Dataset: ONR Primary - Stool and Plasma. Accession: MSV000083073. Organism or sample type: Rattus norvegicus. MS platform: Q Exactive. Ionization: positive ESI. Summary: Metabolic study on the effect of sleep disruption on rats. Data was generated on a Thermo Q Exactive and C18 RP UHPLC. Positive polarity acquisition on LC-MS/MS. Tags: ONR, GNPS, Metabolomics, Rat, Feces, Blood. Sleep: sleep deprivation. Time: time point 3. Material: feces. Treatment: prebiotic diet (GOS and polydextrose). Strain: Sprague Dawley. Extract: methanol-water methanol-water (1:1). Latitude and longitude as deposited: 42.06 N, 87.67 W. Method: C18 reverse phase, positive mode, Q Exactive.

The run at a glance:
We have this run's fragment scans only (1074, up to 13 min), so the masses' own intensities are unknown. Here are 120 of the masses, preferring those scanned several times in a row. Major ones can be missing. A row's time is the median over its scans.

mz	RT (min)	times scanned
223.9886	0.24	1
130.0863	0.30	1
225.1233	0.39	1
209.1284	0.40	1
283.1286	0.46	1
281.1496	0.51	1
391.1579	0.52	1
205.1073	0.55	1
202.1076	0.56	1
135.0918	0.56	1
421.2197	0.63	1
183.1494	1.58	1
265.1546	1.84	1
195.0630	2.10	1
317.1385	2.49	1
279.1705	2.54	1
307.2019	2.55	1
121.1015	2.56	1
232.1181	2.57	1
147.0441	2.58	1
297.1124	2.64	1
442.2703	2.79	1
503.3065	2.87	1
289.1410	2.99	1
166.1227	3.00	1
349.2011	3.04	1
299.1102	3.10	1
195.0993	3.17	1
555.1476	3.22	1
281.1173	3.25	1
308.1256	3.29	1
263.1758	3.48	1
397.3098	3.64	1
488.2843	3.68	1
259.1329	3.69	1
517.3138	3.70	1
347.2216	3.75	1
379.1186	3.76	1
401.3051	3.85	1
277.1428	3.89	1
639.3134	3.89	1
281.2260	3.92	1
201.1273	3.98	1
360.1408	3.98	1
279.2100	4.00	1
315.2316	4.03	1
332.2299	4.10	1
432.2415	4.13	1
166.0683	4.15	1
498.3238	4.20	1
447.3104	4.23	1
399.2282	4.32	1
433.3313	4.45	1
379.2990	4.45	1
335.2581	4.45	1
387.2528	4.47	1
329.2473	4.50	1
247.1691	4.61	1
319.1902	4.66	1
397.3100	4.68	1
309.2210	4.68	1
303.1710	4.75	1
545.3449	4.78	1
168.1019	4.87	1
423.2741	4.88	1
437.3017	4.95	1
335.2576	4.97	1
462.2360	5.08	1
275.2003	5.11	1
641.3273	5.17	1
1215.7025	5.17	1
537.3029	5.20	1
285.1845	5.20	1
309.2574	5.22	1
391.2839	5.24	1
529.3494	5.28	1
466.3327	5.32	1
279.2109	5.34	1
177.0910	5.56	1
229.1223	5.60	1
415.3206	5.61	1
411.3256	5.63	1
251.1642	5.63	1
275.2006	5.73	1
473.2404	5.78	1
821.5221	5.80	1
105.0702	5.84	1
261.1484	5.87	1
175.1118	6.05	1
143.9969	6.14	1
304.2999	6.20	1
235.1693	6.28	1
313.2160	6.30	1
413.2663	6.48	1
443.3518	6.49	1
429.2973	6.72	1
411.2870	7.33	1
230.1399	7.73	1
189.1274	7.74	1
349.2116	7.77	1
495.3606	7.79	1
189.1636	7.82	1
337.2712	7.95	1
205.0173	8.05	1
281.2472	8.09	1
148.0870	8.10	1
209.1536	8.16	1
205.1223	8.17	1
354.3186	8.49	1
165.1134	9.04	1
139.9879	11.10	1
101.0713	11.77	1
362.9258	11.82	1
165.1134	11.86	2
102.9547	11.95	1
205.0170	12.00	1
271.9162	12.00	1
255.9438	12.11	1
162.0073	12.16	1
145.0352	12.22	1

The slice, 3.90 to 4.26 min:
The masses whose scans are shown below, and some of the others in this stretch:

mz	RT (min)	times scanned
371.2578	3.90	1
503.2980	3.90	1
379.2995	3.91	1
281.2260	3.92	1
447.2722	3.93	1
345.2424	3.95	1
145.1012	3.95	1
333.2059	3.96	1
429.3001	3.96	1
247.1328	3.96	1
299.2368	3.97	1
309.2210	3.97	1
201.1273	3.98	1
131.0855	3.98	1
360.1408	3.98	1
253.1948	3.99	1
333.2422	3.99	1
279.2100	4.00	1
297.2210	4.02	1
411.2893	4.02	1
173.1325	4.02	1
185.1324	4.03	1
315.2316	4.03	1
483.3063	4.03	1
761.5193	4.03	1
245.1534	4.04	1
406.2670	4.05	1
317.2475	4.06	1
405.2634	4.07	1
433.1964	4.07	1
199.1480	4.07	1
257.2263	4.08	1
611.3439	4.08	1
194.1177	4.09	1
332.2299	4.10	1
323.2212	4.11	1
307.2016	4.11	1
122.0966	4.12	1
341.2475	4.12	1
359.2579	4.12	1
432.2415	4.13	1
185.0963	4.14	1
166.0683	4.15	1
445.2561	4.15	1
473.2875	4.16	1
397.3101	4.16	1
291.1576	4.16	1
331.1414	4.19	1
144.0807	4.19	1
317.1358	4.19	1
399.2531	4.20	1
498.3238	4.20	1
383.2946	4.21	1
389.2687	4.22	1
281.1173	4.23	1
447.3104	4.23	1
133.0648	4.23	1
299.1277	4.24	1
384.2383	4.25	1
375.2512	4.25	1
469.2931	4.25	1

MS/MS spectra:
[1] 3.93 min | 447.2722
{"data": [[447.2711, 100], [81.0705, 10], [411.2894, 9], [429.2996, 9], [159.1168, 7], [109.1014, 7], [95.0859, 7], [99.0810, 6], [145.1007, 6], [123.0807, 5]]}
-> Likely formula C24H40O6 ([M+Na]+, ion C24H40NaO6+).
Peaks: m/z 81.0705 C6H9+ | m/z 95.0859 C7H11+ | m/z 99.0810 C6H11O+ | m/z 109.1014 C8H13+ | m/z 123.0807 C8H11O+ | m/z 145.1007 C11H13+ | m/z 159.1168 C12H15+ | m/z 447.2711 C24H40NaO6+ precursor

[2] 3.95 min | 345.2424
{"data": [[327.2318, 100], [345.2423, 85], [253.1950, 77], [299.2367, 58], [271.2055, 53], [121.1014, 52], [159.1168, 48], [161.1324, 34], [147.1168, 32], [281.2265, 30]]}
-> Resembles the [M+H-H2O]+ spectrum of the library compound (CC1(C(=O)O)CCCC2(C)C1CCC13CC(CCC21)C1(CO)OC31, m/z 317.2111); the precursor differs by +C2H4. Ion formula C22H33O3+. Treat the relationship as a lead only.
Peaks: m/z 121.1014 C9H13+ | m/z 147.1168 C11H15+ | m/z 159.1168 C12H15+ | m/z 161.1324 C12H17+ | m/z 253.1950 C19H25+ | m/z 271.2055 C19H27O+ | m/z 281.2265 C21H29+ | m/z 299.2367 C21H31O+ | m/z 327.2318 C22H31O2+ | m/z 345.2423 C22H33O3+ precursor

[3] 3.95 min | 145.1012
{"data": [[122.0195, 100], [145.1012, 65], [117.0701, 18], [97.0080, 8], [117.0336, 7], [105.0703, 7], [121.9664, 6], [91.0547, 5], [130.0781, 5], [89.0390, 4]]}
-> Ion formula C11H13+; adduct and structure open. Some main peaks are unassigned, so the spectrum may be mixed.

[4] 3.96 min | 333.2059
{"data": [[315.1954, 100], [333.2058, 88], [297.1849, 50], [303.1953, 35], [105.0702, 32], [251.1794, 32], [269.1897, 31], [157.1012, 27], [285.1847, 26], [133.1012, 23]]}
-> Likely formula C20H28O4 ([M+H]+, ion C20H29O4+).
Peaks: m/z 105.0702 C8H9+ | m/z 133.1012 C10H13+ | m/z 157.1012 C12H13+ | m/z 251.1794 C19H23+ | m/z 269.1897 C19H25O+ | m/z 285.1847 C19H25O2+ | m/z 297.1849 C20H25O2+ | m/z 303.1953 C19H27O3+ | m/z 315.1954 C20H27O3+ | m/z 333.2058 C20H29O4+ precursor

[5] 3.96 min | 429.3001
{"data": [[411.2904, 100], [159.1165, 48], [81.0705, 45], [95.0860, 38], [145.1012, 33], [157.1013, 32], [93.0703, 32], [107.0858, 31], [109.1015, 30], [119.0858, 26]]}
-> Mass differences fit H2O to 411.2904. Small ions: 157.1013 C12H13+, 145.1012 C11H13+, 119.0858 C9H11+, 109.1015 C8H13+, 107.0858 C8H11+, 95.0860 C7H11+, 93.0703 C7H9+, 81.0705 C6H9+. No confident formula. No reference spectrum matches.

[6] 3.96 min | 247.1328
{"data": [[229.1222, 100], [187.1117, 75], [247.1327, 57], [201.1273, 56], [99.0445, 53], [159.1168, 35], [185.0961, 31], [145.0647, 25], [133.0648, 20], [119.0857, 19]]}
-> Ion formula C15H19O3+; adduct and structure open.
Peaks: m/z 99.0445 C5H7O2+ | m/z 119.0857 C9H11+ | m/z 133.0648 C9H9O+ | m/z 145.0647 C10H9O+ | m/z 159.1168 C12H15+ | m/z 185.0961 C13H13O+ | m/z 187.1117 C13H15O+ | m/z 201.1273 C14H17O+ | m/z 229.1222 C15H17O2+ | m/z 247.1327 C15H19O3+ precursor

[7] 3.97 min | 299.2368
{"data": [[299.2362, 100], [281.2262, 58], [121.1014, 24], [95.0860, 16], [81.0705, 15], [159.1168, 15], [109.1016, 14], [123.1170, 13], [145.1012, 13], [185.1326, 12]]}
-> Ion formula C21H31O+; adduct and structure open. Likely class: Steroids and steroid derivatives.
Peaks: m/z 81.0705 C6H9+ | m/z 95.0860 C7H11+ | m/z 109.1016 C8H13+ | m/z 121.1014 C9H13+ | m/z 123.1170 C9H15+ | m/z 145.1012 C11H13+ | m/z 159.1168 C12H15+ | m/z 185.1326 C14H17+ | m/z 281.2262 C21H29+ | m/z 299.2362 C21H31O+ precursor

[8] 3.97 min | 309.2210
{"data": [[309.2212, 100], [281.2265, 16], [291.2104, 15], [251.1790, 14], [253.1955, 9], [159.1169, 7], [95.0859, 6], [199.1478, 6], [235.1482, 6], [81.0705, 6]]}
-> Ion formula C22H29O+; adduct and structure open.
Peaks: m/z 81.0705 C6H9+ | m/z 95.0859 C7H11+ | m/z 159.1169 C12H15+ | m/z 199.1478 C15H19+ | m/z 235.1482 C18H19+ | m/z 251.1790 C19H23+ | m/z 253.1955 C19H25+ | m/z 281.2265 C21H29+ | m/z 291.2104 C22H27+ | m/z 309.2212 C22H29O+ precursor

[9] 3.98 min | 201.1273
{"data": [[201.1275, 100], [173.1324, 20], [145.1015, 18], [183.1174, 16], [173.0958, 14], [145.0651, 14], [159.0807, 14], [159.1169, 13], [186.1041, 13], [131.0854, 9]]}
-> Ion formula C14H17O+; adduct and structure open.
Peaks: m/z 131.0854 C10H11+ | m/z 145.0651 C10H9O+ | m/z 145.1015 C11H13+ | m/z 159.0807 C11H11O+ | m/z 159.1169 C12H15+ | m/z 173.0958 C12H13O+ | m/z 173.1324 C13H17+ | m/z 183.1174 C14H15+ | m/z 186.1041 C13H14O+• | m/z 201.1275 C14H17O+ precursor

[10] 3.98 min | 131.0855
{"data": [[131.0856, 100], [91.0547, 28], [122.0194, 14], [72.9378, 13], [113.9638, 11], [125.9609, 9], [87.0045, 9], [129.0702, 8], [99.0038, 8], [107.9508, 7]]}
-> Ion formula C10H11+; adduct and structure open. A better scan would help confirm this.

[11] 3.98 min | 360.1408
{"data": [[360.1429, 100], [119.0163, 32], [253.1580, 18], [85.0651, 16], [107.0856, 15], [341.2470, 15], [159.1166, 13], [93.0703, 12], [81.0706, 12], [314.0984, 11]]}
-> Mass differences fit C2H6O to 314.0984. Small ions: 159.1166 C12H15+, 107.0856 C8H11+, 93.0703 C7H9+, 85.0651 C5H9O+. Formula candidates: C15H26N3O3S2+ 0.09. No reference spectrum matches.

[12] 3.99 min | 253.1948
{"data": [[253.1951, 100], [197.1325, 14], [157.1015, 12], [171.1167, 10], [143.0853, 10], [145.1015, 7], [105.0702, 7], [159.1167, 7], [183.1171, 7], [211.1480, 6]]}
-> Ion formula C19H25+; adduct and structure open.
Chance of each structure: 10% CC12CCC(O)CC1=CCC1C2CCC23CC2=CCC13 as [M+H-H2O]+ | 8% Dehydroepiandrosterone, CC12CCC3C(CC=C4CC(O)CCC43C)C1CCC2=O as [M+H-2H2O]+ | 3% CC12C=CCC1C1C(O)C=C3CC(O)CCC3(C)C1CC2 as [M+H-2H2O]+ (in silico) | 79% not listed
Peaks: m/z 105.0702 C8H9+ | m/z 143.0853 C11H11+ | m/z 145.1015 C11H13+ | m/z 157.1015 C12H13+ | m/z 159.1167 C12H15+ | m/z 171.1167 C13H15+ | m/z 183.1171 C14H15+ | m/z 197.1325 C15H17+ | m/z 211.1480 C16H19+ | m/z 253.1951 C19H25+ precursor

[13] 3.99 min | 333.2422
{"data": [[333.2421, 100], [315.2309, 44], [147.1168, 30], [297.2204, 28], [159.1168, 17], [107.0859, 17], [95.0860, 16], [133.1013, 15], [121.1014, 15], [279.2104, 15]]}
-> Likely formula C21H32O3 ([M+H]+, ion C21H33O3+). Likely class: Steroids and steroid derivatives.
Peaks: m/z 95.0860 C7H11+ | m/z 107.0859 C8H11+ | m/z 121.1014 C9H13+ | m/z 133.1013 C10H13+ | m/z 147.1168 C11H15+ | m/z 159.1168 C12H15+ | m/z 279.2104 C21H27+ | m/z 333.2421 C21H33O3+ precursor

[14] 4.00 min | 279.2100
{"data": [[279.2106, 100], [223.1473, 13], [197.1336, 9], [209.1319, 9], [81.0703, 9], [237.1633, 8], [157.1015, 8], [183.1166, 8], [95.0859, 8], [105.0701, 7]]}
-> Best ion formula, uncertain: C21H27+.
Peaks: m/z 81.0703 C6H9+ | m/z 95.0859 C7H11+ | m/z 105.0701 C8H9+ | m/z 157.1015 C12H13+ | m/z 183.1166 C14H15+ | m/z 197.1336 C15H17+ | m/z 209.1319 C16H17+ | m/z 237.1633 C18H21+ | m/z 279.2106 C21H27+ precursor

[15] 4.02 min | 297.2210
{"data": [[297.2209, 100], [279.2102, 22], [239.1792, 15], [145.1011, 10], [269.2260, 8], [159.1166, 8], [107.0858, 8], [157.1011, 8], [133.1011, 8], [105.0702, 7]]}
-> Elutes with scan 13, and the two masses fit one molecule, C21H32O3, as [M+H]+ there and [M+H-2H2O]+ here. The ion is then C21H29O+.
Peaks: m/z 105.0702 C8H9+ | m/z 107.0858 C8H11+ | m/z 133.1011 C10H13+ | m/z 145.1011 C11H13+ | m/z 157.1011 C12H13+ | m/z 159.1166 C12H15+ | m/z 239.1792 C18H23+ | m/z 269.2260 C20H29+ | m/z 279.2102 C21H27+ | m/z 297.2209 C21H29O+ precursor

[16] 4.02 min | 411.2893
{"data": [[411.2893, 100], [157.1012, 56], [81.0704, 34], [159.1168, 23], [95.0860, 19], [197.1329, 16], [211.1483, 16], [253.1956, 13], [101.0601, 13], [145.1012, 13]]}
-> Ion formula C27H39O3+; adduct and structure open. Likely class: Steroids and steroid derivatives.
Peaks: m/z 81.0704 C6H9+ | m/z 95.0860 C7H11+ | m/z 101.0601 C5H9O2+ | m/z 145.1012 C11H13+ | m/z 157.1012 C12H13+ | m/z 159.1168 C12H15+ | m/z 197.1329 C15H17+ | m/z 211.1483 C16H19+ | m/z 253.1956 C19H25+ | m/z 411.2893 C27H39O3+ precursor

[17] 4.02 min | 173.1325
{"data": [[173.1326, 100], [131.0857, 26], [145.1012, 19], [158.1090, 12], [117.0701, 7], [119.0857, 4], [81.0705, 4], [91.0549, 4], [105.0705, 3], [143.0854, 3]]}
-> Ion formula C13H17+; adduct and structure open.
Peaks: m/z 81.0705 C6H9+ | m/z 91.0549 C7H7+ | m/z 105.0705 C8H9+ | m/z 117.0701 C9H9+ | m/z 119.0857 C9H11+ | m/z 131.0857 C10H11+ | m/z 143.0854 C11H11+ | m/z 145.1012 C11H13+ | m/z 158.1090 C12H14+• | m/z 173.1326 C13H17+ precursor

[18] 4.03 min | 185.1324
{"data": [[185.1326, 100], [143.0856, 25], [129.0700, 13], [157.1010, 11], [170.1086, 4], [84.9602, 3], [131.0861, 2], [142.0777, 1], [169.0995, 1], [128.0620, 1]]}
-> Ion formula C14H17+; adduct and structure open.
Peaks: m/z 129.0700 C10H9+ | m/z 131.0861 C10H11+ | m/z 143.0856 C11H11+ | m/z 157.1010 C12H13+ | m/z 170.1086 C13H14+• | m/z 185.1326 C14H17+ precursor

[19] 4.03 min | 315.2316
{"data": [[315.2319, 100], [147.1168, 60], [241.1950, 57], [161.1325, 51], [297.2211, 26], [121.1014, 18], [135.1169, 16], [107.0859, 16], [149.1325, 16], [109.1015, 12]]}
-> Appears at about the same time as scan 13, and the two masses fit one molecule, C21H32O3, as [M+H]+ there and [M+H-H2O]+ here. That would make the ion C21H31O2+.
Peaks: m/z 107.0859 C8H11+ | m/z 109.1015 C8H13+ | m/z 121.1014 C9H13+ | m/z 135.1169 C10H15+ | m/z 147.1168 C11H15+ | m/z 149.1325 C11H17+ | m/z 161.1325 C12H17+ | m/z 241.1950 C18H25+ | m/z 297.2211 C21H29O+ | m/z 315.2319 C21H31O2+ precursor

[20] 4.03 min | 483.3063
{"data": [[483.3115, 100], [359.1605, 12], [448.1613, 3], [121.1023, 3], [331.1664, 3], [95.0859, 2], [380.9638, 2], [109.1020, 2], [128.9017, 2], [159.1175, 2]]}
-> Small ions: 159.1175 C12H15+, 95.0859 C7H11+. No confident formula. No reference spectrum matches.

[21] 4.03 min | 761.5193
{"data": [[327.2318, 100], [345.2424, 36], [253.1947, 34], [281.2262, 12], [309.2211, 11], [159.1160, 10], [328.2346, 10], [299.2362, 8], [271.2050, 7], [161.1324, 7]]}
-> Best ion formula, uncertain: C44H73O10+.
Peaks: m/z 161.1324 C12H17+ | m/z 253.1947 C19H25+ | m/z 281.2262 C21H29+ | m/z 309.2211 C22H29O+ | m/z 327.2318 C22H31O2+ | m/z 345.2424 C22H33O3+

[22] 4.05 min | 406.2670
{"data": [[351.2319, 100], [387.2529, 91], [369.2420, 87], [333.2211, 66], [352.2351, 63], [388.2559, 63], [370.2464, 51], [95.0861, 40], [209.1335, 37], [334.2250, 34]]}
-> Likely formula C24H36O5 ([M+H]+, ion C24H37O5+). Likely class: Steroids and steroid derivatives. The selected precursor is its M+1 isotope peak.

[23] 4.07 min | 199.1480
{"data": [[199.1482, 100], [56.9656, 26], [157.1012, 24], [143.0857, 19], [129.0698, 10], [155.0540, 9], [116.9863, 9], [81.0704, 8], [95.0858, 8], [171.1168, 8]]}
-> Ion formula C15H19+; adduct and structure open. May be an in-source fragment.
Peaks: m/z 81.0704 C6H9+ | m/z 95.0858 C7H11+ | m/z 129.0698 C10H9+ | m/z 143.0857 C11H11+ | m/z 157.1012 C12H13+ | m/z 171.1168 C13H15+ | m/z 199.1482 C15H19+ precursor

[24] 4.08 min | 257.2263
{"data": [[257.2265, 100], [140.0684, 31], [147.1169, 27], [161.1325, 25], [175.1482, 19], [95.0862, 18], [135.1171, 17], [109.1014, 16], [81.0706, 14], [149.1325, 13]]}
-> Ion formula C19H29+; adduct and structure open.
Chance of each structure: 16% Androstane-3,17-diol, CC12CCC3C(CCC4CC(O)CCC43C)C1CCC2O as [M+H-2H2O]+ | 9% CC12CCCC1C1CC=C3CC(O)CCC3(C)C1CC2 as [M+H-H2O]+ | 9% CC12CCCC=C1CCC1C2CCC2(C)C(O)CCC12 as [M+H-H2O]+ | 66% not listed
Peaks: m/z 81.0706 C6H9+ | m/z 95.0862 C7H11+ | m/z 109.1014 C8H13+ | m/z 135.1171 C10H15+ | m/z 147.1169 C11H15+ | m/z 149.1325 C11H17+ | m/z 161.1325 C12H17+ | m/z 175.1482 C13H19+ | m/z 257.2265 C19H29+ precursor

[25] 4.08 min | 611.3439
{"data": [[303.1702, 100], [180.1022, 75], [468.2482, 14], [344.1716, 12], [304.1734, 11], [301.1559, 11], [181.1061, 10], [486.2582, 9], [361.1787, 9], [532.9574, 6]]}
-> Likely formula C33H46N4O7 ([M+H]+, ion C33H47N4O7+). Likely class: Tetrapyrroles and derivatives. A better scan would help confirm this.
Peaks: m/z 180.1022 C10H14NO2+ | m/z 301.1559 C17H21N2O3+ | m/z 303.1702 C17H23N2O3+ | m/z 344.1716 C16H26NO7+

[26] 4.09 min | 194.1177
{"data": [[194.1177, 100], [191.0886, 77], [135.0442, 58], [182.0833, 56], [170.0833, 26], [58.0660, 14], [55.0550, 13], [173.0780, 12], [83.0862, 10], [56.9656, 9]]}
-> Best ion formula, uncertain: C11H16NO2+. A better scan would help confirm this.

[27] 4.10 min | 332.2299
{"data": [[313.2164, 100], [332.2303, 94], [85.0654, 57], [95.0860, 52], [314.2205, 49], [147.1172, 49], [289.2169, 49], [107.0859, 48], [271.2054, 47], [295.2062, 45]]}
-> Best ion formula, uncertain: C21H31O3+. The selected precursor is its M+1 isotope peak.

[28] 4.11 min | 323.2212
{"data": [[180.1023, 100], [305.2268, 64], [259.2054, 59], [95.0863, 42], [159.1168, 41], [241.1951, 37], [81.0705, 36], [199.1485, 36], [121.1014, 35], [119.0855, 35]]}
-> Best ion formula, uncertain: C19H31O4+. This ion alone may not settle the call.
Peaks: m/z 81.0705 C6H9+ | m/z 95.0863 C7H11+ | m/z 119.0855 C9H11+ | m/z 121.1014 C9H13+ | m/z 159.1168 C12H15+ | m/z 241.1951 C18H25+ | m/z 259.2054 C18H27O+

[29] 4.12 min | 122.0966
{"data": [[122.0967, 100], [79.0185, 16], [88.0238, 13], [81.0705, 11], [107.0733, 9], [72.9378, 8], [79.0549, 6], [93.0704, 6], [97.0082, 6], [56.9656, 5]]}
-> Ion formula C8H12N+; adduct and structure open.

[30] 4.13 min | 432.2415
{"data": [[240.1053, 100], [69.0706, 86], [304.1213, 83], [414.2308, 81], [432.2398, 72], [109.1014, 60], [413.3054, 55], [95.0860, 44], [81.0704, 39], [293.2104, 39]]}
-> Best ion formula, uncertain: C21H38NO6S+.
Peaks: m/z 69.0706 C5H9+ | m/z 81.0704 C6H9+ | m/z 95.0860 C7H11+ | m/z 109.1014 C8H13+ | m/z 240.1053 C12H18NO2S+ | m/z 304.1213 C13H22NO5S+ | m/z 414.2308 C21H36NO5S+ | m/z 432.2398 C21H38NO6S+ precursor

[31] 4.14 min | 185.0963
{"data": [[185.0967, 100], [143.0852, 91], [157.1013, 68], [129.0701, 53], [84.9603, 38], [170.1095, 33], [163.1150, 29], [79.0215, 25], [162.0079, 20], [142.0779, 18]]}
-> Best ion formula, uncertain: C13H13O+.
Peaks: m/z 129.0701 C10H9+ | m/z 142.0779 C11H10+• | m/z 143.0852 C11H11+ | m/z 157.1013 C12H13+ | m/z 185.0967 C13H13O+ precursor

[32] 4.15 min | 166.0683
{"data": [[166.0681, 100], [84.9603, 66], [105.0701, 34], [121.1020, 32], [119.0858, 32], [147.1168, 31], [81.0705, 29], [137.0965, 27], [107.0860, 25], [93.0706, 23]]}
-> Small ions: 119.0858 C9H11+, 107.0860 C8H11+, 105.0701 C8H9+, 81.0705 C6H9+. No confident formula. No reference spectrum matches.

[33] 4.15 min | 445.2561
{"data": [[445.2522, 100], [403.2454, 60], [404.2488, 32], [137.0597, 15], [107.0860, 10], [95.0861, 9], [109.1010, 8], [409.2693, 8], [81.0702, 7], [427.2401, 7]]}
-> Mass differences fit C2H2O to 403.2454. Small ions: 109.1010 C8H13+, 107.0860 C8H11+, 95.0861 C7H11+, 81.0702 C6H9+. No confident formula. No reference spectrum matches.

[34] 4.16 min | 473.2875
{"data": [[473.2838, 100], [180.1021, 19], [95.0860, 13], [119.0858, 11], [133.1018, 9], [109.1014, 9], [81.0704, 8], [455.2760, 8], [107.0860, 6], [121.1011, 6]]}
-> Small ions: 133.1018 C10H13+, 121.1011 C9H13+, 119.0858 C9H11+, 109.1014 C8H13+, 107.0860 C8H11+, 95.0860 C7H11+, 81.0704 C6H9+. No confident formula. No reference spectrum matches.

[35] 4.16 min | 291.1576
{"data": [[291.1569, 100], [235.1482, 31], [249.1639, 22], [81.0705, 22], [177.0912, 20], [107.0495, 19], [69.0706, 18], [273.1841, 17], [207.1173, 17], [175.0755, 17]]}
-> Best ion formula, uncertain: C15H24NaO4+. A better scan would help confirm this.
Peaks: m/z 69.0706 C5H9+ | m/z 81.0705 C6H9+ | m/z 107.0495 C7H7O+ | m/z 177.0912 C11H13O2+ | m/z 291.1569 C15H24NaO4+ precursor

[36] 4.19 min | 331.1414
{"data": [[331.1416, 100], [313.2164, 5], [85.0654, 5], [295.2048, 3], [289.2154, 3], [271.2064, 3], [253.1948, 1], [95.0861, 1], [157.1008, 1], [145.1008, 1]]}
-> Small ions: 95.0861 C7H11+, 85.0654 C5H9O+. No confident formula. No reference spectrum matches.

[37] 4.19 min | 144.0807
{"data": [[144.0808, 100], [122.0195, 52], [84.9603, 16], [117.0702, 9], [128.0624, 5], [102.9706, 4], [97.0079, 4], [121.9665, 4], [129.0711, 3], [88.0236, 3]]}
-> Best ion formula, uncertain: C10H10N+. The call may need more than this one scan.

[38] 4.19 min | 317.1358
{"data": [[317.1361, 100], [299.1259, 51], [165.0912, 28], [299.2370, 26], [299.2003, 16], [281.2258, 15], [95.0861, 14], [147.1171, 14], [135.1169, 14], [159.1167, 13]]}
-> Likely formula C16H22O5 ([M+Na]+, ion C16H22NaO5+).
Peaks: m/z 95.0861 C7H11+ | m/z 135.1169 C10H15+ | m/z 147.1171 C11H15+ | m/z 159.1167 C12H15+ | m/z 165.0912 C10H13O2+ | m/z 299.1259 C16H20NaO4+ | m/z 317.1361 C16H22NaO5+ precursor

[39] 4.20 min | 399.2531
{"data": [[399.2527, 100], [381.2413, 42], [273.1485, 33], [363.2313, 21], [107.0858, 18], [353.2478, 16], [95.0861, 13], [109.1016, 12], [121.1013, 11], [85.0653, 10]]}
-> Ion formula C25H35O4+; adduct and structure open. Likely class: Prenol lipids.
Peaks: m/z 85.0653 C5H9O+ | m/z 95.0861 C7H11+ | m/z 107.0858 C8H11+ | m/z 109.1016 C8H13+ | m/z 121.1013 C9H13+ | m/z 273.1485 C17H21O3+ | m/z 353.2478 C24H33O2+ | m/z 363.2313 C25H31O2+ | m/z 399.2527 C25H35O4+ precursor

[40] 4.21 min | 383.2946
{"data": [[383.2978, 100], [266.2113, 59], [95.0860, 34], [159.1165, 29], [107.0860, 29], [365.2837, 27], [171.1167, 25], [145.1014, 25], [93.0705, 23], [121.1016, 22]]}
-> Mass differences fit H2O to 365.2837. Small ions: 171.1167 C13H15+, 145.1014 C11H13+, 121.1016 C9H13+, 107.0860 C8H11+, 95.0860 C7H11+, 93.0705 C7H9+. No confident formula. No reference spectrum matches.

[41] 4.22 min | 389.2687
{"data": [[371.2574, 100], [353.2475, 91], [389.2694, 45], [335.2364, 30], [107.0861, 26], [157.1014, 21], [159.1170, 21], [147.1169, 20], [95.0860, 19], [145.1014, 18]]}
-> Ion formula C24H37O4+; adduct and structure open. Likely class: Steroids and steroid derivatives. A better scan would help confirm this.
Peaks: m/z 95.0860 C7H11+ | m/z 107.0861 C8H11+ | m/z 145.1014 C11H13+ | m/z 147.1169 C11H15+ | m/z 157.1014 C12H13+ | m/z 159.1170 C12H15+ | m/z 335.2364 C24H31O+ | m/z 353.2475 C24H33O2+ | m/z 371.2574 C24H35O3+ | m/z 389.2694 C24H37O4+ precursor

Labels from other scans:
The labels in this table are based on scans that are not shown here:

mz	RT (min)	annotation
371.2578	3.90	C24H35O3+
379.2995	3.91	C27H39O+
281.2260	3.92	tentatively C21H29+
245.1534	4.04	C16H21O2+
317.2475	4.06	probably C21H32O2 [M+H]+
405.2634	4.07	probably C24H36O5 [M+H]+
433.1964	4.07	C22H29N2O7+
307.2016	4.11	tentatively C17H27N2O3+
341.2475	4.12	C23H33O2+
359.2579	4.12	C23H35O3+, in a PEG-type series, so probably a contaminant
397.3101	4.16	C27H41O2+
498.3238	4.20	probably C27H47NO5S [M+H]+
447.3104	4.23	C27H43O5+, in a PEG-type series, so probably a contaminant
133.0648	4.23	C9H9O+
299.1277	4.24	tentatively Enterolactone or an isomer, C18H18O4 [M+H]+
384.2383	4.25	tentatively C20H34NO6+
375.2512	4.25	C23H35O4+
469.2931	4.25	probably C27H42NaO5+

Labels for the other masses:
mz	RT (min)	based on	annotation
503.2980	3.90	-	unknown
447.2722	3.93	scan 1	probably C24H40O6 [M+Na]+
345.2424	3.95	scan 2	C22H33O3+
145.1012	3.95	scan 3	probably C11H13+ (the spectrum may be mixed)
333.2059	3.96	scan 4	probably C20H28O4 [M+H]+
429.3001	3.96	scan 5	unknown
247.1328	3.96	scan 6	C15H19O3+
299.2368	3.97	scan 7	C21H31O+
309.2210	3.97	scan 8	C22H29O+
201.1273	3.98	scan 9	C14H17O+
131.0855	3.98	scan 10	probably C10H11+
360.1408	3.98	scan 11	unknown
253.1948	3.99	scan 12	C19H25+
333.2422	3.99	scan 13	probably C21H32O3 [M+H]+
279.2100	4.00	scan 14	tentatively C21H27+
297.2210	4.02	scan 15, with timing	probably [M+H-2H2O]+ of the molecule that gives 333.2422 (C21H32O3)
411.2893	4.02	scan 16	C27H39O3+
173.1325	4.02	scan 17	C13H17+
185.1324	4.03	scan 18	C14H17+
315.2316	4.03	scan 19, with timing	probably [M+H-H2O]+ of the molecule that gives 333.2422 (C21H32O3)
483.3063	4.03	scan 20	unknown
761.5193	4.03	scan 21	tentatively C44H73O10+
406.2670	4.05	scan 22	perhaps an isotope peak of C24H37O5+
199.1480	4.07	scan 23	C15H19+
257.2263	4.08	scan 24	C19H29+
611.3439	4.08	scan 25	probably C33H46N4O7 [M+H]+
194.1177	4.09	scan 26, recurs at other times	tentatively C11H16NO2+ (perhaps background, or a peak's tail)
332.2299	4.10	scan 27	perhaps an isotope peak of C21H31O3+
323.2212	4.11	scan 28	tentatively C19H31O4+
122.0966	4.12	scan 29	probably C8H12N+
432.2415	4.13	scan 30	tentatively C21H38NO6S+
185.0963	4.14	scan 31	tentatively C13H13O+
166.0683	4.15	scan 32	unknown
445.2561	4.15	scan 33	unknown
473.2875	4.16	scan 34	unknown
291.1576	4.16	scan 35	tentatively C15H24NaO4+
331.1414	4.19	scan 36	unknown
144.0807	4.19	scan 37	tentatively C10H10N+
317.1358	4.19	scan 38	probably C16H22O5 [M+Na]+
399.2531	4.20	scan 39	C25H35O4+
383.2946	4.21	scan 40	unknown
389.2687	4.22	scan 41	probably C24H37O4+
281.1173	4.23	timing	probably [M+H-H2O]+ of the molecule that gives 299.1277 (tentatively Enterolactone or an isomer)

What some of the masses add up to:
- At 3.99 min, 3 masses probably come from one molecule, C21H32O3: 333.2422 [M+H]+, 315.2316 [M+H-H2O]+ and 297.2210 [M+H-2H2O]+.
- At 4.24 min, 2 masses probably come from one molecule, tentatively Enterolactone or an isomer (C18H18O4): 299.1277 [M+H]+ and 281.1173 [M+H-H2O]+.